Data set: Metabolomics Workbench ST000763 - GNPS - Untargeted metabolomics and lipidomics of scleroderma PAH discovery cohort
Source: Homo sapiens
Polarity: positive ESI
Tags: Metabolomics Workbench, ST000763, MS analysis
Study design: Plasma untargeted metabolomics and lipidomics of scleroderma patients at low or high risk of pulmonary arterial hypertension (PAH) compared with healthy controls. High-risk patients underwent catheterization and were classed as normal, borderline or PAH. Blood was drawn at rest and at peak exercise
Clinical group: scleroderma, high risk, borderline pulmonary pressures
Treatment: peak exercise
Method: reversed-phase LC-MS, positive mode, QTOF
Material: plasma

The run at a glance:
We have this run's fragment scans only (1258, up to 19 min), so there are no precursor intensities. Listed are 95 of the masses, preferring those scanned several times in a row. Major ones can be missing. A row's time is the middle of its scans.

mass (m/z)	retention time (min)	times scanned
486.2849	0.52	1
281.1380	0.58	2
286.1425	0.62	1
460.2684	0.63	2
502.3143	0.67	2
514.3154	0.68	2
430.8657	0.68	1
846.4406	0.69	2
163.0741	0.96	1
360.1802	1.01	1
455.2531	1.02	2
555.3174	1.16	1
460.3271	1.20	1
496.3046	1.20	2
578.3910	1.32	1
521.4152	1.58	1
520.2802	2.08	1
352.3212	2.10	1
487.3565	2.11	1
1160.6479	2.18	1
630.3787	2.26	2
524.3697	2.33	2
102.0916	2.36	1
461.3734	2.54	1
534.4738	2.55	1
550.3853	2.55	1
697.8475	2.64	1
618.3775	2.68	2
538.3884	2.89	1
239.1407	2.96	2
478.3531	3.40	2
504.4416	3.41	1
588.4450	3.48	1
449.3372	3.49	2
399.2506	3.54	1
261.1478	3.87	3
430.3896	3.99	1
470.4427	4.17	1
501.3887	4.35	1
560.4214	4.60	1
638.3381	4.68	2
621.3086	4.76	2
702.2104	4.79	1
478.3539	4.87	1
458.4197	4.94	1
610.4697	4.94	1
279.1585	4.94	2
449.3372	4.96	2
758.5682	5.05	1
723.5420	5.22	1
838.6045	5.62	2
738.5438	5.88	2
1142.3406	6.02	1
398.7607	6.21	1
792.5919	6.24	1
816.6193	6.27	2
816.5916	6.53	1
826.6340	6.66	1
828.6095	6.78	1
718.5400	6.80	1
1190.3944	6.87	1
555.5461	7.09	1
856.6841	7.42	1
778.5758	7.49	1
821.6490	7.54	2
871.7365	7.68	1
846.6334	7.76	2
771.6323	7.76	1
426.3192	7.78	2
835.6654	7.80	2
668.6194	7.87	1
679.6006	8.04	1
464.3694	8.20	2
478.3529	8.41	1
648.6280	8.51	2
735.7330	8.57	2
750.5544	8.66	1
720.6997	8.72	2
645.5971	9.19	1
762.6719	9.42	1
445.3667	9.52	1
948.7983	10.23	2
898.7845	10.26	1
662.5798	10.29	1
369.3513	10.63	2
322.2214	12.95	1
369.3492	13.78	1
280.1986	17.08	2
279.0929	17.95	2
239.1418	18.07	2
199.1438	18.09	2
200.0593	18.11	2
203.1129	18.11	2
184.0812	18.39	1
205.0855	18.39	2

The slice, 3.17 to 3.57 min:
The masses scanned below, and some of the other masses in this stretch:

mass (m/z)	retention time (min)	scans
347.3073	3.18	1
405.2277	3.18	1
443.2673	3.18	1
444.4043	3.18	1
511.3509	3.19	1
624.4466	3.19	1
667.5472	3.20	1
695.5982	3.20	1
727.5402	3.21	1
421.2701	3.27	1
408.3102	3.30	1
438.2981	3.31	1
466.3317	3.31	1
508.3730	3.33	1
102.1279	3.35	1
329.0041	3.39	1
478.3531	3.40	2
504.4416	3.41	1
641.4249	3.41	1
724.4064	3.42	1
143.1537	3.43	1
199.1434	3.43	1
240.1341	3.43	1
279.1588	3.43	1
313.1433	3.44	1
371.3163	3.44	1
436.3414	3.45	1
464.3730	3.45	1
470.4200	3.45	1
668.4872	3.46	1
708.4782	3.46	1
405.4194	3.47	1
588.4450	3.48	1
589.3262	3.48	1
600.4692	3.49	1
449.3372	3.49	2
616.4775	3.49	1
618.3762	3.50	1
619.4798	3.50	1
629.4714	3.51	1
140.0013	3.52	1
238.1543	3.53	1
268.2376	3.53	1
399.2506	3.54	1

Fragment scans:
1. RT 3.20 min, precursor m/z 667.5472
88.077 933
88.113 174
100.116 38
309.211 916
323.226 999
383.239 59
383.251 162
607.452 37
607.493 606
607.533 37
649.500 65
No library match. Formula: undetermined. Small ions: 88.113 C5H14N+, 88.077 C4H10NO+.

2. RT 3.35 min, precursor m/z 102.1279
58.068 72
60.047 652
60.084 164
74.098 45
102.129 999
Best ion formula, uncertain: C6H16N+.

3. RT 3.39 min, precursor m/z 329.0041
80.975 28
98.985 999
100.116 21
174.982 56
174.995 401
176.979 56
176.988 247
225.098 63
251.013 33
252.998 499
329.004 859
Best ion formula, uncertain: C10H14KN2O4S2+. This scan alone may not settle the call. (p = 0.63).
Peak assignments: m/z 329.004 precursor; m/z 176.988 C6H6KN2S+ (C4H8O4S lost); m/z 174.995 C3H8KN2O2S+ (C7H6O2S lost); m/z 174.982 C4H3N2O4S+ (C6H11KS lost); m/z 98.985 C2H4KO2+

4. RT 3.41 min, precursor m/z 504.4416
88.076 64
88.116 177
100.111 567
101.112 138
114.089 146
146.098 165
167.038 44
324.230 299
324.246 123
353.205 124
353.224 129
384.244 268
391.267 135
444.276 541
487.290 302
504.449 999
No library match. Formula: undetermined. Small ions: 146.098 C10H12N+, 100.111 C6H14N+, 88.076 C4H10NO+.

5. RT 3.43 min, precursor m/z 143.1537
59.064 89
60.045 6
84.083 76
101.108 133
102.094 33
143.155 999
Likely formula C8H18N2 ([M+H]+, ion C8H19N2+).

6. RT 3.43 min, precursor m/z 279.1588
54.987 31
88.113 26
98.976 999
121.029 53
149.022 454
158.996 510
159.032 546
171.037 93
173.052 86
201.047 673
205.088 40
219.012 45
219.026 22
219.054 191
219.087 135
Likely calcium adduct ion: CaC10H27N2O4+. (p = 0.73)

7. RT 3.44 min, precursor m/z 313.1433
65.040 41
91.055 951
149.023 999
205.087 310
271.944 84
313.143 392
The ion is C19H21O4+. This scan alone may not settle the call. (p = 0.98).
Peak assignments: m/z 313.143 precursor; m/z 205.087 C12H13O3+ (C7H8O lost); m/z 91.055 C7H7+

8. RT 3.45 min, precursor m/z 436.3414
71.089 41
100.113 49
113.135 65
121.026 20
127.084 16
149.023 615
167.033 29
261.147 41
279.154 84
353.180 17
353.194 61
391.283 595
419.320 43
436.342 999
Best ion formula, uncertain: C26H46NO4+. This scan alone may not settle the call. (p = 0.72).
Peak assignments: m/z 436.342 precursor; m/z 391.283 C24H39O4+ (C2H7N lost); m/z 149.023 C8H5O3+

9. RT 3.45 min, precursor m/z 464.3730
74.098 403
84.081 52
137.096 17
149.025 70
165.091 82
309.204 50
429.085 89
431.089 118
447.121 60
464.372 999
Best ion formula, uncertain: C28H50NO4+. This scan alone may not settle the call.

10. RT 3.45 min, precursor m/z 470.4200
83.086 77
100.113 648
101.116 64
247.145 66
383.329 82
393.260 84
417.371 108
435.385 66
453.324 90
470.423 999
The ion is C28H56NO4+. This scan alone may not settle the call. (p = 0.97).
Peak assignments: m/z 470.423 precursor; m/z 435.385 C28H51O3+ (H2O + NH3 lost); m/z 417.371 C28H49O2+ (2 H2O + NH3 lost); m/z 83.086 C6H11+

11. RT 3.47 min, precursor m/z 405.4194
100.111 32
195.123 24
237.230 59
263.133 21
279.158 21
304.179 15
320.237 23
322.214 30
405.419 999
Best ion formula, uncertain: C27H53N2+. This scan alone may not settle the call.

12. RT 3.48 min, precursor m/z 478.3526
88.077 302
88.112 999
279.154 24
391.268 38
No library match. Tentative formulas, best first: C28H48NO5+ 0.71. Top candidate: [M+H]+ of C28H47NO5. If C28H48NO5+: peaks explained: 88.112 C5H14N+, 88.077 C4H10NO+.

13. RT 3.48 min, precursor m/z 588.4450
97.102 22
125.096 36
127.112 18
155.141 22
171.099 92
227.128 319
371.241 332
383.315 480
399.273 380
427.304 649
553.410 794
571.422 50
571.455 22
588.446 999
Best ion formula, uncertain: C32H62NO8+.
Peak assignments: m/z 588.446 precursor; m/z 571.422 C32H59O8+ (NH3 lost); m/z 553.410 C32H57O7+ (H2O + NH3 lost); m/z 427.304 C24H43O6+ (C8H19NO2 lost); m/z 399.273 C22H39O6+ (C10H23NO2 lost); m/z 383.315 C23H43O4+; m/z 371.241 C20H35O6+; m/z 227.128 C12H19O4+; m/z 125.096 C8H13O+

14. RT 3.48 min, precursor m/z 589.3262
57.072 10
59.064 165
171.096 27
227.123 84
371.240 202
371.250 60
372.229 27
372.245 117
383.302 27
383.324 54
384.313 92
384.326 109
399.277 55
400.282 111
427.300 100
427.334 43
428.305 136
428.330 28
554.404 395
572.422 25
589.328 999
Best ion formula, uncertain: C35H45N2O6+. This ion alone may not settle the call.

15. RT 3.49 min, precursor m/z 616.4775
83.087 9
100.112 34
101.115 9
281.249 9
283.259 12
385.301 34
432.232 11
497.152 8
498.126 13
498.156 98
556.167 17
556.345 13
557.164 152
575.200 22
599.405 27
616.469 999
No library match. Formula: undetermined. Small ions: 100.112 C6H14N+, 83.087 C6H11+.

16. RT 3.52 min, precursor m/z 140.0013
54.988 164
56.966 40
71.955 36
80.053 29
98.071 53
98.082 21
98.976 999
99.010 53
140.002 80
Reads as inorganic or metal-containing ion. (p = 0.80)

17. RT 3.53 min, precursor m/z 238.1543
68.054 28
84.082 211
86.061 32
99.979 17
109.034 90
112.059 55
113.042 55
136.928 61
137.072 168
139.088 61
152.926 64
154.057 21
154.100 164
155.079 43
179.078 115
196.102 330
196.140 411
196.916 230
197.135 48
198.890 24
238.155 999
Best ion formula, uncertain: C12H20N3O2+. This scan alone may not settle the call.

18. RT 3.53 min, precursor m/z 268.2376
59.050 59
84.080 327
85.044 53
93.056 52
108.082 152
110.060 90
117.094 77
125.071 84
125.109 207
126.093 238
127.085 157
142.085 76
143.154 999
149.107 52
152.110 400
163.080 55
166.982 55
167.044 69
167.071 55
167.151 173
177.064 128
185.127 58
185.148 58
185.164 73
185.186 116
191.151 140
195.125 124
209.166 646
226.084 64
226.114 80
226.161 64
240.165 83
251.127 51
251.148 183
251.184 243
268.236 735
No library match. Formula: undetermined. Losses from the precursor: C3H9N to 209.166. Small ions: 143.154 C8H19N2+, 125.109 C7H13N2+, 59.050 C3H7O+.

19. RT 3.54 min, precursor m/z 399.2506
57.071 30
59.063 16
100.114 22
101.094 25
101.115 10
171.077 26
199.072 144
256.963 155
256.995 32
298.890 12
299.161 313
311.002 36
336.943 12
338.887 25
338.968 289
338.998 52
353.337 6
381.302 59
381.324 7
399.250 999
Likely Tri(butoxyethyl)phosphate, CCCCOCCOP(=O)(OCCOCCCC)OCCOCCCC (C18H39O7P, [M+H]+).

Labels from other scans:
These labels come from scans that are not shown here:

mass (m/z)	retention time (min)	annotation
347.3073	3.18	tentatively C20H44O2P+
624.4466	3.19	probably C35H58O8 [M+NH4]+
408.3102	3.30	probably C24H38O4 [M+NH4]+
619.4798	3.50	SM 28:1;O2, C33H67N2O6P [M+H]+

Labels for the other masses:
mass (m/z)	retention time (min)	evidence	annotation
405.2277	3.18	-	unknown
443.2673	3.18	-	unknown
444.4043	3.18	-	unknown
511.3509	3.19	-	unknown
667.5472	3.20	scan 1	unknown
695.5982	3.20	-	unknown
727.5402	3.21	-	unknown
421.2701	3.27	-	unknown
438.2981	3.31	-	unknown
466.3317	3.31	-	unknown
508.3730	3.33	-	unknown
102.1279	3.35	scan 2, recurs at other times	tentatively C6H16N+ (perhaps background, or a peak's tail)
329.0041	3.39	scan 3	tentatively C10H14KN2O4S2+
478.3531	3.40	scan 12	unknown
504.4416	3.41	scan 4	unknown
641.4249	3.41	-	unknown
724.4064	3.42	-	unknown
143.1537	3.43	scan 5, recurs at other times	probably C8H18N2 [M+H]+ (perhaps background, or a peak's tail)
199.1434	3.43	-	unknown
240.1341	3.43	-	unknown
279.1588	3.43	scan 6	probably a calcium adduct ion
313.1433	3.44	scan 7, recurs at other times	probably C19H21O4+ (perhaps background, or a peak's tail)
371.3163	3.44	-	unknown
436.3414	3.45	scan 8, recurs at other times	tentatively C26H46NO4+ (perhaps background, or a peak's tail)
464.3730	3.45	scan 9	tentatively C28H50NO4+
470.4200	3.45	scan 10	probably C28H56NO4+
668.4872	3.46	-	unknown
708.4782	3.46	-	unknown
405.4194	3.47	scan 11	tentatively C27H53N2+
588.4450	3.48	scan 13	tentatively C32H62NO8+
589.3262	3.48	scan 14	tentatively C35H45N2O6+
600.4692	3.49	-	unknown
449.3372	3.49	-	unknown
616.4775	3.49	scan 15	unknown
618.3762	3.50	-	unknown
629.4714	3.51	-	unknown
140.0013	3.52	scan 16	probably an inorganic or metal-containing ion
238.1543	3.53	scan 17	tentatively C12H20N3O2+
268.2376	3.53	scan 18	unknown
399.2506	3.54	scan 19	likely Tri(butoxyethyl)phosphate, C18H39O7P [M+H]+, usually a lab contaminant